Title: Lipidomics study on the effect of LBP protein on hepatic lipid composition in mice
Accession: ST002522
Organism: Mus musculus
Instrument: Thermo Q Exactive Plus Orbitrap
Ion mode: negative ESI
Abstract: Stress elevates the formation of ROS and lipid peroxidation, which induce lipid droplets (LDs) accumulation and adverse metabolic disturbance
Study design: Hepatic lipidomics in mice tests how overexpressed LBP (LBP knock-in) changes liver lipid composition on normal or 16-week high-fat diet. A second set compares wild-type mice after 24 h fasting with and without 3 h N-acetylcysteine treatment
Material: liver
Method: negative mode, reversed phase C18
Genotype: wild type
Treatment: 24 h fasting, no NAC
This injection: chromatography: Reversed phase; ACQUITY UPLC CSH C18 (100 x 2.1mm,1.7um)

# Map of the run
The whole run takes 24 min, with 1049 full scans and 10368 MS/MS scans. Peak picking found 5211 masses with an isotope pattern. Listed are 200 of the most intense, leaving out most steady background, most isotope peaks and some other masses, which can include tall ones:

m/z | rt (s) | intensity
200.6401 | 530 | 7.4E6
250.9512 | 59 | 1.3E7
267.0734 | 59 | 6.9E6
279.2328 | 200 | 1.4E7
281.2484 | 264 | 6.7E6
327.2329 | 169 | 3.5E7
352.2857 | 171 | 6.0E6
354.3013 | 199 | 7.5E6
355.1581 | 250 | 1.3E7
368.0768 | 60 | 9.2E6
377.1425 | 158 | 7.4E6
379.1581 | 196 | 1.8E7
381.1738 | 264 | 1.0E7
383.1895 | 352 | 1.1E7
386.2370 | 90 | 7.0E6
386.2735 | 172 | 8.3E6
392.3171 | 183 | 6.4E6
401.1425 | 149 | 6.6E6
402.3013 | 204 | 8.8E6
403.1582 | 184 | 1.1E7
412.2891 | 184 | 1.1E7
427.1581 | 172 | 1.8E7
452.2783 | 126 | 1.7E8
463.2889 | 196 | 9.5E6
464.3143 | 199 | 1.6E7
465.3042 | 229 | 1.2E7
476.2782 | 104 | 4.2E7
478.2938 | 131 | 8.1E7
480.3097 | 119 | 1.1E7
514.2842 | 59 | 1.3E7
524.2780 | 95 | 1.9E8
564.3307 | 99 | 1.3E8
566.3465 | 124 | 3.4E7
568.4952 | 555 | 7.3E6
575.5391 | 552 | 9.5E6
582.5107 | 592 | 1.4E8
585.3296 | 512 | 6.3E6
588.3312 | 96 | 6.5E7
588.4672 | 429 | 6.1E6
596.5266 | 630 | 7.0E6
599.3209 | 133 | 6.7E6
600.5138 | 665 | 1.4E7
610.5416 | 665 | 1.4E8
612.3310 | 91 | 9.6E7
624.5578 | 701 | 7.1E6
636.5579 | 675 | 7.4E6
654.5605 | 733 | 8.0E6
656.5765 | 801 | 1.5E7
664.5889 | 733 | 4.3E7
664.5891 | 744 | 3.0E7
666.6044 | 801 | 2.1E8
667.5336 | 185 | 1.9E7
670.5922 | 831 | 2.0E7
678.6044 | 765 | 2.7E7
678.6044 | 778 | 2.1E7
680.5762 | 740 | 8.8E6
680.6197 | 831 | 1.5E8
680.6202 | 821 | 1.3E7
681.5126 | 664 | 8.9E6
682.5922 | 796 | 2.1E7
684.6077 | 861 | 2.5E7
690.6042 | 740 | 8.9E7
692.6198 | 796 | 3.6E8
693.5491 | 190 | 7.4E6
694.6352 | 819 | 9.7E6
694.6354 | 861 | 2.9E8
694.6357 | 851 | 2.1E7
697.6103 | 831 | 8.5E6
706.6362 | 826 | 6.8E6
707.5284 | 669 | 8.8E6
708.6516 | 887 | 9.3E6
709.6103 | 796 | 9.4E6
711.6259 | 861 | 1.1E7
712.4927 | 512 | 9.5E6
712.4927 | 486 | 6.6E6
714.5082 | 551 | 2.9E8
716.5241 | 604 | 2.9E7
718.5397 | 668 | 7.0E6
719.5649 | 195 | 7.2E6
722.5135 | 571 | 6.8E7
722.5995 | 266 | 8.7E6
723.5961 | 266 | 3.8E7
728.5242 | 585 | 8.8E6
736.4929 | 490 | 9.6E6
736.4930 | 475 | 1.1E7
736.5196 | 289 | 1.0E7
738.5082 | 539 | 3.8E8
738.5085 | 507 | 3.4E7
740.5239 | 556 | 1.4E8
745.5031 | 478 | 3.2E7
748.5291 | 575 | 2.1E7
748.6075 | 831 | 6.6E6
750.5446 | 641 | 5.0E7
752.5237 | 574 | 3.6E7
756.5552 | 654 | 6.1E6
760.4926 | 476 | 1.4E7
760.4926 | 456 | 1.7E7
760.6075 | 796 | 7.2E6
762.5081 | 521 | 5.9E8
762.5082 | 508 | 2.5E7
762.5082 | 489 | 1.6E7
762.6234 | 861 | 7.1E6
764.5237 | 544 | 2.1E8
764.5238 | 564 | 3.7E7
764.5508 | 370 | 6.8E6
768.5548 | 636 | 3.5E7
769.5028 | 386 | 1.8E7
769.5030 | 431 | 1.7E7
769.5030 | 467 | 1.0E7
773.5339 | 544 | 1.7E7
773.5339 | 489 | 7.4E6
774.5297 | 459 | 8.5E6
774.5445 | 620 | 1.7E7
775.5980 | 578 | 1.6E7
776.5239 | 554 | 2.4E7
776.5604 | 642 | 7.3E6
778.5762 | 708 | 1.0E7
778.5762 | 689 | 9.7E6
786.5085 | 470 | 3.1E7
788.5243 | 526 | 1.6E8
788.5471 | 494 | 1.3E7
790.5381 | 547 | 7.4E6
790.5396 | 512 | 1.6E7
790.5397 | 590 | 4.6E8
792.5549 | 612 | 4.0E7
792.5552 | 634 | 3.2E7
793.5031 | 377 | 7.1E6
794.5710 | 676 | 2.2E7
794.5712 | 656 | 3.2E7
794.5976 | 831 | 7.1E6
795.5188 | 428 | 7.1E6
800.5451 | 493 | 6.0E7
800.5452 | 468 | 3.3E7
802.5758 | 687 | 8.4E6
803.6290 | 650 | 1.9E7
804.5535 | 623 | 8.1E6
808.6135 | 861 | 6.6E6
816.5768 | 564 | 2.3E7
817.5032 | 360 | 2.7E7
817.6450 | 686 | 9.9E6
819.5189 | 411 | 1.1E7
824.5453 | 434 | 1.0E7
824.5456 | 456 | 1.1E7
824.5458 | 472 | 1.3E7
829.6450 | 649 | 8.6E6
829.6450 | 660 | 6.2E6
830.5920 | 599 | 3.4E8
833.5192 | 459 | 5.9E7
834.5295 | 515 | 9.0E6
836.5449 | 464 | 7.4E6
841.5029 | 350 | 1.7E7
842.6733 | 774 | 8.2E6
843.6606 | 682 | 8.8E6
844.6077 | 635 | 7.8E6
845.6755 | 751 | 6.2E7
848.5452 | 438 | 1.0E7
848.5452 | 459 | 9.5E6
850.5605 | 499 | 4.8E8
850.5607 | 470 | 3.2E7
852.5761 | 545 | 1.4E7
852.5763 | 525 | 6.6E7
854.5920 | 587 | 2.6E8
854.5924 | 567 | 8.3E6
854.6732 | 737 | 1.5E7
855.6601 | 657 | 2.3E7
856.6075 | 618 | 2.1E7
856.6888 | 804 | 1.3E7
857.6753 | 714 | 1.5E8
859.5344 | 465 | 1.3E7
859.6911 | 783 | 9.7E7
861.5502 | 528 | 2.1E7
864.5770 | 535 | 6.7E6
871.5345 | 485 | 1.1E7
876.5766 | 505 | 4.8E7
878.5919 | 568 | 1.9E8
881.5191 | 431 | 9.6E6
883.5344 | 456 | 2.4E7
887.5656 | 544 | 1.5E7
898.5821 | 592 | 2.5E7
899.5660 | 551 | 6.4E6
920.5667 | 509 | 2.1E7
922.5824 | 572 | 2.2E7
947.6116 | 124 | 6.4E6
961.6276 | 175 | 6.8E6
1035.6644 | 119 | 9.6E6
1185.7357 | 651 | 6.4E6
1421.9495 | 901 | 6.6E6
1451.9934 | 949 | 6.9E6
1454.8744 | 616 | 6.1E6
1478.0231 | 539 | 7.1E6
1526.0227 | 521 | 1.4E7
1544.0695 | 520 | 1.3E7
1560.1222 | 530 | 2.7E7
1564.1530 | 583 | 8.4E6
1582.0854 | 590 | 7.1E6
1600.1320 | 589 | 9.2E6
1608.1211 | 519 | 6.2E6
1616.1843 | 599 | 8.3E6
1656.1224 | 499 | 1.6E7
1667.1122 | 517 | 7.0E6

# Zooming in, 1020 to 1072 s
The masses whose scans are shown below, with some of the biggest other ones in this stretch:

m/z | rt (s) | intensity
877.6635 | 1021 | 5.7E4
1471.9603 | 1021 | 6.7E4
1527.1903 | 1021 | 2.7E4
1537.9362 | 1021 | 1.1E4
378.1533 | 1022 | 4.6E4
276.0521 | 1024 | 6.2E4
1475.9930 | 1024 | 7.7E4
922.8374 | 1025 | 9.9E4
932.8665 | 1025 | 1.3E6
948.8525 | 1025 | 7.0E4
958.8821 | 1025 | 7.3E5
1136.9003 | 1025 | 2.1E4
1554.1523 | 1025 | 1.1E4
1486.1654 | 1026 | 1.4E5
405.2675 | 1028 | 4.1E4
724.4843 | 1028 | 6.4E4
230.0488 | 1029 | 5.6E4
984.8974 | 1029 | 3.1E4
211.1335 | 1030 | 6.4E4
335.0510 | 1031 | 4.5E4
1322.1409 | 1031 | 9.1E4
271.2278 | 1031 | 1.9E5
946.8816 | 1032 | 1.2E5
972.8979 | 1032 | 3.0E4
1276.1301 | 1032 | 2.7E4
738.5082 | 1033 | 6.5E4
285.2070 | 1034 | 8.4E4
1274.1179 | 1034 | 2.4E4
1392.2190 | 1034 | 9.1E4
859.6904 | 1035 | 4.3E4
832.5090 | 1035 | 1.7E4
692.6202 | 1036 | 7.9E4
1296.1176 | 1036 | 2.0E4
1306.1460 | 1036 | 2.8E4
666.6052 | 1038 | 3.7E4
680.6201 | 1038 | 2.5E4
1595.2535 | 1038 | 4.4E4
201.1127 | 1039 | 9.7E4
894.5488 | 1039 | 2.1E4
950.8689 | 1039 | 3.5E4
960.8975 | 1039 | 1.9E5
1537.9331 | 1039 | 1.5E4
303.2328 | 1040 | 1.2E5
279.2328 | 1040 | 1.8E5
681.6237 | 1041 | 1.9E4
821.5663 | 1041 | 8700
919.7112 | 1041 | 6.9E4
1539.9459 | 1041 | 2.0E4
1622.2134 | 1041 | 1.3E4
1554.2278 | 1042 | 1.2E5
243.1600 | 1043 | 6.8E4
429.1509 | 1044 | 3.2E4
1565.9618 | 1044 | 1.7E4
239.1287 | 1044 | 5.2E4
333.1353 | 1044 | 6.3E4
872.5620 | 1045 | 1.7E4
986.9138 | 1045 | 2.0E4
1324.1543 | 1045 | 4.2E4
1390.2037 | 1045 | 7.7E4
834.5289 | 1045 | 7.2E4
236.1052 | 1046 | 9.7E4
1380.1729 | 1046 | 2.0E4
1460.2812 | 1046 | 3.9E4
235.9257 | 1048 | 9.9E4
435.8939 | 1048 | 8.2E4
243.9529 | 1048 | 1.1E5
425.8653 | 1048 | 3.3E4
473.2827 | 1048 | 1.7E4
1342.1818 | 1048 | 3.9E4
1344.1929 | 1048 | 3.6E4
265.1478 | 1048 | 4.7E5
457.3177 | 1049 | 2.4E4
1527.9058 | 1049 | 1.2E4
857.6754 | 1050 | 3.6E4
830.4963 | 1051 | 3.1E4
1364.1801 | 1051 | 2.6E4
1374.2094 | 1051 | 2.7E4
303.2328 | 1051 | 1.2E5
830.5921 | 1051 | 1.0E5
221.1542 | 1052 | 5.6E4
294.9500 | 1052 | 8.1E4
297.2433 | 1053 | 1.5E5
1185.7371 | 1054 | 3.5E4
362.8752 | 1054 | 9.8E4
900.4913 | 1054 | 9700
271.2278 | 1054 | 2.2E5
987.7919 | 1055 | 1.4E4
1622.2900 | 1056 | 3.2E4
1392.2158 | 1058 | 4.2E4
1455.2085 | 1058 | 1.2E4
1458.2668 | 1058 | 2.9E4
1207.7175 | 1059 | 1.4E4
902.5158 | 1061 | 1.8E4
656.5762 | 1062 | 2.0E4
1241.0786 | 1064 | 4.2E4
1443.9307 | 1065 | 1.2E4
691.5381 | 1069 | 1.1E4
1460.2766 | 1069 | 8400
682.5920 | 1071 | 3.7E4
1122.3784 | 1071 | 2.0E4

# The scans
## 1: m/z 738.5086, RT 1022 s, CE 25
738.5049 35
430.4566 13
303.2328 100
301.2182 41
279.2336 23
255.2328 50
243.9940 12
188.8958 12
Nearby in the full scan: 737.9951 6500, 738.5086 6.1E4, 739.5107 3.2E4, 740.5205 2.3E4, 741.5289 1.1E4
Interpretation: Likely formula C41H74NO8P ([M-H]-, ion C41H73NO8P-). Class: Glycerophospholipids.
Peak formulas, by exact mass: 255.2328: C16H31O2- | 279.2336: C18H31O2- | 303.2328: C20H31O2- | 738.5049: C41H73NO8P- (precursor)

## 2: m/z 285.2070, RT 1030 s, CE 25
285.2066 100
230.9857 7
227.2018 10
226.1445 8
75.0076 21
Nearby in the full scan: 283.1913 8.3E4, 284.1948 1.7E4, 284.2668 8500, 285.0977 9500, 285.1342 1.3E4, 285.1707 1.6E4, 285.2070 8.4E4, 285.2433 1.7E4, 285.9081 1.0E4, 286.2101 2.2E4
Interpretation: Likely formula C16H30O4 ([M-H]-, ion C16H29O4-).

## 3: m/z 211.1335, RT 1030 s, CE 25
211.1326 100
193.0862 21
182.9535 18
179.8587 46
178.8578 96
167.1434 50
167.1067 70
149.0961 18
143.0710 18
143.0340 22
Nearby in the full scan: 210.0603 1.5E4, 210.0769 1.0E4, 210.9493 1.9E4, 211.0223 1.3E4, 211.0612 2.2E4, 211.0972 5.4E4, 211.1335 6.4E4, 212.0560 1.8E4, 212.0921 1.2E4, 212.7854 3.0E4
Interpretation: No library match. Formula: undetermined. Precursor loses CO2 to 167.1434. The spectrum may be mixed.

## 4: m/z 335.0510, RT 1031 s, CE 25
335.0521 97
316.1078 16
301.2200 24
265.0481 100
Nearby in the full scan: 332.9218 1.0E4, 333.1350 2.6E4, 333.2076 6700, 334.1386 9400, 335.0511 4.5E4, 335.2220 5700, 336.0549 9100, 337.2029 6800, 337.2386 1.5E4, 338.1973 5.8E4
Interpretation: Likely Bisphenol AF, Oc1ccc(C(c2ccc(O)cc2)(C(F)(F)F)C(F)(F)F)cc1 or a close isomer (C15H10F6O2, [M-H]-).
Peak formulas, by exact mass: 265.0481: C14H8F3O2- loss of CHF3 | 335.0521: C15H9F6O2- (precursor)
Structure candidates for C15H10F6O2 [M-H]-, most likely first: Bisphenol AF, Oc1ccc(C(c2ccc(O)cc2)(C(F)(F)F)C(F)(F)F)cc1, p=0.42 | none of these, p=0.58

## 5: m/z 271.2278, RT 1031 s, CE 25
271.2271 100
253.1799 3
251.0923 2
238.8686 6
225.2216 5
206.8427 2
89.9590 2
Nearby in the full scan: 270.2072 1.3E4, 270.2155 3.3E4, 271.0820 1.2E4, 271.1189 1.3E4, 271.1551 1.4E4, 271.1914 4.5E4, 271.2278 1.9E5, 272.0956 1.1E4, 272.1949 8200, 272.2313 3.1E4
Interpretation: Tentative composition C16H31O3-. This scan alone may not settle the call.

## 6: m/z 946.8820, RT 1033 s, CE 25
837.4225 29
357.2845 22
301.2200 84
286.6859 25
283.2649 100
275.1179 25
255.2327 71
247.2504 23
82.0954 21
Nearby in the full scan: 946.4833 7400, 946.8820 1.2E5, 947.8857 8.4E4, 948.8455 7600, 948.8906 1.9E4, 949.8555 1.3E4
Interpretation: Tentative composition C60H116NO6-.

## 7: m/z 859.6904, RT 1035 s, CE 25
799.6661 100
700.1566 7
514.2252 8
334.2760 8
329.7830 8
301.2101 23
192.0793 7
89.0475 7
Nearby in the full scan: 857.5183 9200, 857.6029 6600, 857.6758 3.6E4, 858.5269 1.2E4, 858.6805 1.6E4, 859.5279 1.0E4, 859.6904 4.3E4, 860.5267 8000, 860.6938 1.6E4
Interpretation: Tentative composition C48H96N2O8P-.

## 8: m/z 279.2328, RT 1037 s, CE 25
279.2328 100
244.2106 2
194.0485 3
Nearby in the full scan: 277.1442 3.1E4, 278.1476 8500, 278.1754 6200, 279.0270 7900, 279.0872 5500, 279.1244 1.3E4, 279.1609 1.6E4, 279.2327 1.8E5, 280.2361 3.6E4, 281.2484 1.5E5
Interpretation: Tentative composition C18H31O2-. May be an in-source fragment.

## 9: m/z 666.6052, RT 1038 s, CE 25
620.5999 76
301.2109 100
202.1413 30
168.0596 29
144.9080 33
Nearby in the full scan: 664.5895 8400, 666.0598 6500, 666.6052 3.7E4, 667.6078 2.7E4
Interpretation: Tentative composition C41H80NO5-. Much of the strong signal is not assigned to this ion.

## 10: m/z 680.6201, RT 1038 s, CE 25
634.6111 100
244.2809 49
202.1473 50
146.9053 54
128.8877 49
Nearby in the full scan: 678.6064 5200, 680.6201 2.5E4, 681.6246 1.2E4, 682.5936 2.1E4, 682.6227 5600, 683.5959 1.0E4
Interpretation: The ion is C42H82NO5-. Much of the strong signal is not assigned to this ion.

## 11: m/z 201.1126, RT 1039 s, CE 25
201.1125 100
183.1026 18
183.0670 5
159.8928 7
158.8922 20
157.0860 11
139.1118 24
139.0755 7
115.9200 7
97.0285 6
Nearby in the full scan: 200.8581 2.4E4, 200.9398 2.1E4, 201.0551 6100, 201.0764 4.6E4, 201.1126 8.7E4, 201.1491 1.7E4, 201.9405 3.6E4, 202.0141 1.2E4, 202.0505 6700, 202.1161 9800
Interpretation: Tentative composition C10H17O4-. This scan alone may not settle the call. The spectrum may be mixed.
Peak formulas, by exact mass: 97.0285: C5H5O2- loss of C5H12O2 | 139.0755: C8H11O2- loss of C2H6O2 | 139.1118: C9H15O- loss of CH2O3 | 157.0860: C8H13O3- loss of C2H4O | 183.1026: C10H15O3- loss of H2O | 201.1125: C10H17O4- (precursor)

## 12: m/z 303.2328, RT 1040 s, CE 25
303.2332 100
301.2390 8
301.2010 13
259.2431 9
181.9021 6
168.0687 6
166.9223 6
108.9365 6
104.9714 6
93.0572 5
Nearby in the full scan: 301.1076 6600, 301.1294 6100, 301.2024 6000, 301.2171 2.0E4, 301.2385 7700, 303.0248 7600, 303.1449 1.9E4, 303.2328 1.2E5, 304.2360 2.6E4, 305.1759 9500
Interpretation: Tentative composition C20H31O2-. This scan alone may not settle the call.

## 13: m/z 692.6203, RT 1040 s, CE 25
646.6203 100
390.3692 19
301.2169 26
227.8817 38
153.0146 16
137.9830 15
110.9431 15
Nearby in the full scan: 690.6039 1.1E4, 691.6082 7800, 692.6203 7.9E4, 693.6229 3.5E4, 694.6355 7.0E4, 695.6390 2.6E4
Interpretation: The ion is C43H82NO5-. This scan alone may not settle the call.

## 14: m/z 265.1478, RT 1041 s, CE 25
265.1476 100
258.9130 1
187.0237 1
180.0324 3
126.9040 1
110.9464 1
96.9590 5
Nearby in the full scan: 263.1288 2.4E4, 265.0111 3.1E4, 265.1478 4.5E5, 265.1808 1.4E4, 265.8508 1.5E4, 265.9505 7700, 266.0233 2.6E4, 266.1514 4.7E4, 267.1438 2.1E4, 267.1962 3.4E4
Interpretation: Tentative composition C12H25O4S-. This scan alone may not settle the call.

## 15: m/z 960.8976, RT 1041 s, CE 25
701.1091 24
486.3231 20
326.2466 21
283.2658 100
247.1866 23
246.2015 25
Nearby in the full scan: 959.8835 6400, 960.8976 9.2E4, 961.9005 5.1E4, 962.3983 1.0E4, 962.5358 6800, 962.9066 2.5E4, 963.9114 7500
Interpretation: Tentative composition C61H118NO6-.

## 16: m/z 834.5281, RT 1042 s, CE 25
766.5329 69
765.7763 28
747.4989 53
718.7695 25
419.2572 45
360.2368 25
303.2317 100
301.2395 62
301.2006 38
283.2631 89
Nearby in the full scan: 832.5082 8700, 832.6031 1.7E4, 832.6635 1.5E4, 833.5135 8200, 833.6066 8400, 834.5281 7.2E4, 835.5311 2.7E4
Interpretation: Tentative composition C46H77NO10P-. This scan alone may not settle the call.

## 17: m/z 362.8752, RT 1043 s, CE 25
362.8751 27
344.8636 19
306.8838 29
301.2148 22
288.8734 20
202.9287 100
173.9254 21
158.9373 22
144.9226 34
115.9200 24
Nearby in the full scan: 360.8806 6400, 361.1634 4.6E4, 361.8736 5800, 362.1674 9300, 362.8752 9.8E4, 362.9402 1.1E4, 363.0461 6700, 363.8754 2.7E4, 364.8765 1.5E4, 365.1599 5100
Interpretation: Likely inorganic or metal-containing ion.

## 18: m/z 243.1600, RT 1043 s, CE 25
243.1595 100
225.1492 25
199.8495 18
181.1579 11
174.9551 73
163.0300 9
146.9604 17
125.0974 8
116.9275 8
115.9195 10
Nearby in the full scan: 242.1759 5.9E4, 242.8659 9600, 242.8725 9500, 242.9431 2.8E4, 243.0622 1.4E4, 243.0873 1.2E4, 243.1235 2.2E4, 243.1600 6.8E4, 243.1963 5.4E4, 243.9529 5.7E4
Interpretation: Tentative composition C13H23O4-. The spectrum may be mixed.

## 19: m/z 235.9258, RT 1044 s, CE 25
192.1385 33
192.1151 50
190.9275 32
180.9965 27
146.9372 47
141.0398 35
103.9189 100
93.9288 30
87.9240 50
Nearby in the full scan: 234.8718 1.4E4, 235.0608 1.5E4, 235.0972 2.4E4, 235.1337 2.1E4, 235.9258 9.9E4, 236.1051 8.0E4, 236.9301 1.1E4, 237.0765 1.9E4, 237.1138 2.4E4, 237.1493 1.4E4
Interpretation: Likely inorganic or metal-containing ion.

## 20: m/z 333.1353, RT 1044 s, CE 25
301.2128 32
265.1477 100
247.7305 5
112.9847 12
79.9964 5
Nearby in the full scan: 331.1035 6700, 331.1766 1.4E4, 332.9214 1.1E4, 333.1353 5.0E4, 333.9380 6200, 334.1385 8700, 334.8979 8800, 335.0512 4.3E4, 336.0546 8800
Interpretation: Likely Dodecyl sulfate, CCCCCCCCCCCCOS(=O)(=O)O or a close isomer (C12H26O4S, [M-H+HCOONa]-). This ion alone may not settle the call.
Peak formulas, by exact mass: 112.9847: C2H2NaO4- | 265.1477: C12H25O4S- loss of CHNaO2

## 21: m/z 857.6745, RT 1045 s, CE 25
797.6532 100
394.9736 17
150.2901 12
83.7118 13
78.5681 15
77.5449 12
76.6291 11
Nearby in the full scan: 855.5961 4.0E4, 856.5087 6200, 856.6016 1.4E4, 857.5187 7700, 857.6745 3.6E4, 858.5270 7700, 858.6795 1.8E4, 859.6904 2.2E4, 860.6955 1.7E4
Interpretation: [M+HCOO]- of SM 42:2;O2, C47H93N2O6P. This scan alone may not settle the call.
Peak formulas, by exact mass: 797.6532: C46H90N2O6P- loss of C2H4O2

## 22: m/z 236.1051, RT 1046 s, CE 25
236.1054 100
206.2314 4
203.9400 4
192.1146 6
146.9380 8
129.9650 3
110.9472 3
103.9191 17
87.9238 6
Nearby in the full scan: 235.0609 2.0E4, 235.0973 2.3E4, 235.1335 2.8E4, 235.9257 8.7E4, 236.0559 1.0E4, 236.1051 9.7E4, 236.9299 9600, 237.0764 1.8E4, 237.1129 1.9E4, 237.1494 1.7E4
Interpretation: Likely inorganic or metal-containing ion. The spectrum may be mixed.

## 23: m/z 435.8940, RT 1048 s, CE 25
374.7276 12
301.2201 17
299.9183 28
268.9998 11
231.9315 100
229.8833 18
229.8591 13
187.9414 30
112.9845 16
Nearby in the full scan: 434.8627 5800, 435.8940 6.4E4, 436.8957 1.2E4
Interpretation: Likely inorganic or metal-containing ion.

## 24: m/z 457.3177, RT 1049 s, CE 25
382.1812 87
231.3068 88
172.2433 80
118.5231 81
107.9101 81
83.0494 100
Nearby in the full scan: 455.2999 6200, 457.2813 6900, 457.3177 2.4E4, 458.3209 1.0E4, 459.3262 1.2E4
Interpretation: Tentative composition C25H45O7-. This scan alone may not settle the call. Much of the strong signal is not assigned to this ion.

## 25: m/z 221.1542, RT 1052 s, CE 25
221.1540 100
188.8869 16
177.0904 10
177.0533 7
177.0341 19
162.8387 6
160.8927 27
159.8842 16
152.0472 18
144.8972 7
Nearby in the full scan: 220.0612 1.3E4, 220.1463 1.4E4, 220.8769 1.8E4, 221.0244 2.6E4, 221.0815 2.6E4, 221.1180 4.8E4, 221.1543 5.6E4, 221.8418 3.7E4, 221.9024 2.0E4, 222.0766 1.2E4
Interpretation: Tentative composition C14H21O2-. May be an in-source fragment. The spectrum may be mixed.

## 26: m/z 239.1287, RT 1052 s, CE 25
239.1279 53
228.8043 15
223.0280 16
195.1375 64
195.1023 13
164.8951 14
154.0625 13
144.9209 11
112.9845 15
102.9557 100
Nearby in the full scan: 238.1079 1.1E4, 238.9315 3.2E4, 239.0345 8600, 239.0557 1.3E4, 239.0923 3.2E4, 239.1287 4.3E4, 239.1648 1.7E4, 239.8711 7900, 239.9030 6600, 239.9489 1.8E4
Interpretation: Tentative composition C13H19O4-. This ion alone may not settle the call. The spectrum may be mixed.

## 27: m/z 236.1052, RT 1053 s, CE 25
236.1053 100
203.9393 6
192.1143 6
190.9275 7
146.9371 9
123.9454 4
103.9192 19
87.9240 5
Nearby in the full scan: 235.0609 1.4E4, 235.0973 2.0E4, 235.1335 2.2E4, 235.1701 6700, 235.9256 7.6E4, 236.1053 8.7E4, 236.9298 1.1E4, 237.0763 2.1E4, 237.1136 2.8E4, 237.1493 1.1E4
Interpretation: Likely inorganic or metal-containing ion. The spectrum may be mixed.

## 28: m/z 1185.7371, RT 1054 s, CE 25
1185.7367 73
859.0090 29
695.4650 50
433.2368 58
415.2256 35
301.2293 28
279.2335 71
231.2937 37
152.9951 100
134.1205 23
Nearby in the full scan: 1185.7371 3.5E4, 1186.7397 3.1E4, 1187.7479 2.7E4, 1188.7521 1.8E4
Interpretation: Likely formula C63H112O16P2 ([M-H]-, ion C63H111O16P2-).
Peak formulas, by exact mass: 152.9951: C3H6O5P- | 279.2335: C18H31O2- | 415.2256: C21H36O6P- | 695.4650: C39H68O8P- | 1185.7367: C63H111O16P2- (precursor)

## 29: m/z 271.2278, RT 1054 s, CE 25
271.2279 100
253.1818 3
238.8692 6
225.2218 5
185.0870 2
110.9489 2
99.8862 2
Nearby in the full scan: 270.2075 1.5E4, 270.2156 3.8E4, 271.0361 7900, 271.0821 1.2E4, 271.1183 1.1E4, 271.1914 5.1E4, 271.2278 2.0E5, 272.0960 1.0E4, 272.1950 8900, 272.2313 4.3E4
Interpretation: The ion is C16H31O3-. This scan alone may not settle the call.

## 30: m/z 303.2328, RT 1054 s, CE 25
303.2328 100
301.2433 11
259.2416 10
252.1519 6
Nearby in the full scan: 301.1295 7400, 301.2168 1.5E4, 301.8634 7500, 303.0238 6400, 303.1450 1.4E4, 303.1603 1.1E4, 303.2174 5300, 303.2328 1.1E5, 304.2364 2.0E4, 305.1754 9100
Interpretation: Tentative composition C20H31O2-. This scan alone may not settle the call.

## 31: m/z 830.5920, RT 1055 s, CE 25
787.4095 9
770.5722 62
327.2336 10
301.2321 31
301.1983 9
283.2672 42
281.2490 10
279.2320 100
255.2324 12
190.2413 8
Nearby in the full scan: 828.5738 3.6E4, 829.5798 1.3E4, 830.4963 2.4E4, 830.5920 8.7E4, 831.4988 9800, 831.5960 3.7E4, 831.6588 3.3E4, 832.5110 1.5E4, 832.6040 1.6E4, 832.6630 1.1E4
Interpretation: Likely formula C44H84NO8P ([M+HCOO]-, ion C45H85NO10P-).

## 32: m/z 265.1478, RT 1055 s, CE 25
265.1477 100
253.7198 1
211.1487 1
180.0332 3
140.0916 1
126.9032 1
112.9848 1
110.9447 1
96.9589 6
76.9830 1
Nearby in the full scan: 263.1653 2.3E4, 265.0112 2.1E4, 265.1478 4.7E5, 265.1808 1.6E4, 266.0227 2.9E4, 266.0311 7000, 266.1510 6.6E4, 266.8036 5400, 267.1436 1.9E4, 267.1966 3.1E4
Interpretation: Tentative composition C12H25O4S-. This scan alone may not settle the call.

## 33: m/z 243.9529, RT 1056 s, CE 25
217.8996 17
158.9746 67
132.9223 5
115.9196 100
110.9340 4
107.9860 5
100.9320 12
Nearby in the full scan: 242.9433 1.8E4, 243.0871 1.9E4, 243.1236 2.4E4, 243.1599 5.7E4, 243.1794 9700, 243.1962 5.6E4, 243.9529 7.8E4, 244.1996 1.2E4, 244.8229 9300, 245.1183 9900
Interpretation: Likely inorganic or metal-containing ion.

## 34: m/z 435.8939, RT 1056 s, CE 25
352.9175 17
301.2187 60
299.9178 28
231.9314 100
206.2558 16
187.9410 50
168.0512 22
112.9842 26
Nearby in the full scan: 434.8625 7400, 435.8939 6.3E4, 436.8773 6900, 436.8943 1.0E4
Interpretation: Likely inorganic or metal-containing ion.

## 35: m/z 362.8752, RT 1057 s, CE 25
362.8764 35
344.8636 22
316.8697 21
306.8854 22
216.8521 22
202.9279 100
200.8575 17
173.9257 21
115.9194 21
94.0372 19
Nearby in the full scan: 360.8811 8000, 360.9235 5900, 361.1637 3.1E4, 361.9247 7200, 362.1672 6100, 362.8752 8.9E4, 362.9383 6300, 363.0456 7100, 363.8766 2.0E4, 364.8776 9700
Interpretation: Likely inorganic or metal-containing ion.

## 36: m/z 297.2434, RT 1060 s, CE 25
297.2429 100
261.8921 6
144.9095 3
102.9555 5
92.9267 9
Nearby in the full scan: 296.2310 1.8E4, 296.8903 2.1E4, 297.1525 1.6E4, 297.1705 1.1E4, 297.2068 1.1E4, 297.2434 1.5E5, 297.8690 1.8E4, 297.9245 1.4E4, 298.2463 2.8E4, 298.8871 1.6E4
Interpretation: Tentative composition C18H33O3-. This scan alone may not settle the call.

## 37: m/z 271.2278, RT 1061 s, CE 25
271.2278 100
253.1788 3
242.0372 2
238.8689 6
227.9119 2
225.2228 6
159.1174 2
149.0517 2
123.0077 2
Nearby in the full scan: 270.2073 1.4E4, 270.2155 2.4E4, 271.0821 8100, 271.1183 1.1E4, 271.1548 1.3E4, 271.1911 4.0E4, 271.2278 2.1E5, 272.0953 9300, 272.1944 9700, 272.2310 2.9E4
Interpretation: The ion is C16H31O3-. This scan alone may not settle the call.

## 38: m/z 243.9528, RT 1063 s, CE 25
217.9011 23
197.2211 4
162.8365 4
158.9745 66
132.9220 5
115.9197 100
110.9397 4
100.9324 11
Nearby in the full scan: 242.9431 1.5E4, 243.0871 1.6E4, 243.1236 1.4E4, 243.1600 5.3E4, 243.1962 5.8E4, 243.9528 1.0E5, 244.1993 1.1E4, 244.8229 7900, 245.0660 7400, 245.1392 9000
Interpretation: Likely inorganic or metal-containing ion.

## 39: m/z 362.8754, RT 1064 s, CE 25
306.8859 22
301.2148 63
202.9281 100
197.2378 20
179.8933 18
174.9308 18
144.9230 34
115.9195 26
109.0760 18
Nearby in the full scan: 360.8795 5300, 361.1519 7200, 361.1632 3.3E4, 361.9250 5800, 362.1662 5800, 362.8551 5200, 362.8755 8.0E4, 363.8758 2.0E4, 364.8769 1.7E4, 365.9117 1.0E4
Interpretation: Likely inorganic or metal-containing ion.

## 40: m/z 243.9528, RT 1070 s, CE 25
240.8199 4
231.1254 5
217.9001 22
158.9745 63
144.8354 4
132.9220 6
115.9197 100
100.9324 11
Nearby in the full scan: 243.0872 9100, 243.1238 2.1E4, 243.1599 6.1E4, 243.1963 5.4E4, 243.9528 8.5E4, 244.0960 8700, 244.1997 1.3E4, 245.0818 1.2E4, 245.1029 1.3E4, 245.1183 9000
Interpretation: Likely inorganic or metal-containing ion.

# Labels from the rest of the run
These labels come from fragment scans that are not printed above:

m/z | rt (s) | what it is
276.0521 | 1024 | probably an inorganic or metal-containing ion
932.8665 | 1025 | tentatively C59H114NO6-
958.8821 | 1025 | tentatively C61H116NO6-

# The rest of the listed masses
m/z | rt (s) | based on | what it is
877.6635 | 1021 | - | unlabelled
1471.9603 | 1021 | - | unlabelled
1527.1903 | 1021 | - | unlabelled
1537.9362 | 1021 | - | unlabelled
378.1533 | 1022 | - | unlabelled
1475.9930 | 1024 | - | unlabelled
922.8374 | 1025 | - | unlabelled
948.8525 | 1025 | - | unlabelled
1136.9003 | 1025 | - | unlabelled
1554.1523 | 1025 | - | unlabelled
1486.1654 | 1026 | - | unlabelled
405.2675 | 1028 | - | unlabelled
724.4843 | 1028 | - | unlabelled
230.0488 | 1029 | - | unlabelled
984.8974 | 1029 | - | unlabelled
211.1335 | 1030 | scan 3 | unlabelled
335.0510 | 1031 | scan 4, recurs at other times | likely Bisphenol AF or an isomer, C15H10F6O2 [M-H]-, usually a lab contaminant (perhaps background, or a peak's tail)
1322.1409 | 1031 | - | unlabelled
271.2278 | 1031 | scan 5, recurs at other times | tentatively C16H31O3- (perhaps background, or a peak's tail)
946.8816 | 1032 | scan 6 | tentatively C60H116NO6-
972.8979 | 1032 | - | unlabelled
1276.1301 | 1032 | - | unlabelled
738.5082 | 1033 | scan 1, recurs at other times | probably C41H74NO8P [M-H]- (perhaps background, or a peak's tail)
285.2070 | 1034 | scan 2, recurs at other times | probably C16H30O4 [M-H]- (perhaps background, or a peak's tail)
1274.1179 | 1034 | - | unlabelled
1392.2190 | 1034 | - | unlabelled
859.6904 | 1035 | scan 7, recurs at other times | tentatively C48H96N2O8P- (perhaps background, or a peak's tail)
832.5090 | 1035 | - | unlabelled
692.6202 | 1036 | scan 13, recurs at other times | probably C43H82NO5- (perhaps background, or a peak's tail)
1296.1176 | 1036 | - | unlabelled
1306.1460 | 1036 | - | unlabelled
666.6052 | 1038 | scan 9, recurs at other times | tentatively C41H80NO5- (the spectrum may be mixed) (perhaps background, or a peak's tail)
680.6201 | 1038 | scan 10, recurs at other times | probably C42H82NO5- (the spectrum may be mixed) (perhaps background, or a peak's tail)
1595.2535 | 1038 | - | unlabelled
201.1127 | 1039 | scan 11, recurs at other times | tentatively C10H17O4- (the spectrum may be mixed) (perhaps background, or a peak's tail)
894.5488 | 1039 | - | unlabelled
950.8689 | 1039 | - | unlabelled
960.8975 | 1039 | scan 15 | tentatively C61H118NO6-
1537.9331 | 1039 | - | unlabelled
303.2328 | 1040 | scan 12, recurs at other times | tentatively C20H31O2- (perhaps background, or a peak's tail)
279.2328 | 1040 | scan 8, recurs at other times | tentatively C18H31O2- (perhaps background, or a peak's tail)
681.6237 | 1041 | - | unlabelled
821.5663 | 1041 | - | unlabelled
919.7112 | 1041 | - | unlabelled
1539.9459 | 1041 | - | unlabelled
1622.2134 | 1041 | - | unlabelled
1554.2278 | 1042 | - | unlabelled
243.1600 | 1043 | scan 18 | tentatively C13H23O4- (the spectrum may be mixed)
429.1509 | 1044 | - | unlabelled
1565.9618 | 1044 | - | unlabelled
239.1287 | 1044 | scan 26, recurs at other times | tentatively C13H19O4- (the spectrum may be mixed) (perhaps background, or a peak's tail)
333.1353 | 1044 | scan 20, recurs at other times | likely Dodecyl sulfate or an isomer, C12H26O4S [M-H+HCOONa]-, usually a lab contaminant (perhaps background, or a peak's tail)
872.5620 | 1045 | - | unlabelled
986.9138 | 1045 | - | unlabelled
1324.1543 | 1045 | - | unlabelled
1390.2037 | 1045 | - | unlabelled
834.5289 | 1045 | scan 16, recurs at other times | tentatively C46H77NO10P- (perhaps background, or a peak's tail)
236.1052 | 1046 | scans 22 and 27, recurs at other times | probably an inorganic or metal-containing ion (perhaps background, or a peak's tail)
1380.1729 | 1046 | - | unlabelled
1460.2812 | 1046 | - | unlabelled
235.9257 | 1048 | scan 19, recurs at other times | probably an inorganic or metal-containing ion (perhaps background, or a peak's tail)
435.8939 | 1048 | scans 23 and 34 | probably an inorganic or metal-containing ion
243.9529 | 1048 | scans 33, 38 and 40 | probably an inorganic or metal-containing ion
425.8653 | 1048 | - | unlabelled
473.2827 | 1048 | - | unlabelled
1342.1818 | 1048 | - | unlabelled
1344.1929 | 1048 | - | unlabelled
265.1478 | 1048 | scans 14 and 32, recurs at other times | tentatively C12H25O4S- (perhaps background, or a peak's tail)
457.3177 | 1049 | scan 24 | tentatively C25H45O7- (the spectrum may be mixed)
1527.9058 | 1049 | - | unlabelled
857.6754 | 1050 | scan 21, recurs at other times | likely SM 42:2;O2, C47H93N2O6P [M+HCOO]- (perhaps background, or a peak's tail)
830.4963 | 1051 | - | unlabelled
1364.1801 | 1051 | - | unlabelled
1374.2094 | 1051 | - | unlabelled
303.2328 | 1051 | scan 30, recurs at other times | tentatively C20H31O2- (perhaps background, or a peak's tail)
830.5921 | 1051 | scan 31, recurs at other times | probably C44H84NO8P [M+HCOO]- (perhaps background, or a peak's tail)
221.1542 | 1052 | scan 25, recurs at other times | tentatively C14H21O2- (the spectrum may be mixed) (perhaps background, or a peak's tail)
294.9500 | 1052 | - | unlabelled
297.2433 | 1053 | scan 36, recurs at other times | tentatively C18H33O3- (perhaps background, or a peak's tail)
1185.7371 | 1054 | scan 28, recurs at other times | probably C63H112O16P2 [M-H]- (perhaps background, or a peak's tail)
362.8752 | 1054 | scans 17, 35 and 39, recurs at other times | probably an inorganic or metal-containing ion (perhaps background, or a peak's tail)
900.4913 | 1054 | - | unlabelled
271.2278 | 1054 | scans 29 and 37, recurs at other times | probably C16H31O3- (perhaps background, or a peak's tail)
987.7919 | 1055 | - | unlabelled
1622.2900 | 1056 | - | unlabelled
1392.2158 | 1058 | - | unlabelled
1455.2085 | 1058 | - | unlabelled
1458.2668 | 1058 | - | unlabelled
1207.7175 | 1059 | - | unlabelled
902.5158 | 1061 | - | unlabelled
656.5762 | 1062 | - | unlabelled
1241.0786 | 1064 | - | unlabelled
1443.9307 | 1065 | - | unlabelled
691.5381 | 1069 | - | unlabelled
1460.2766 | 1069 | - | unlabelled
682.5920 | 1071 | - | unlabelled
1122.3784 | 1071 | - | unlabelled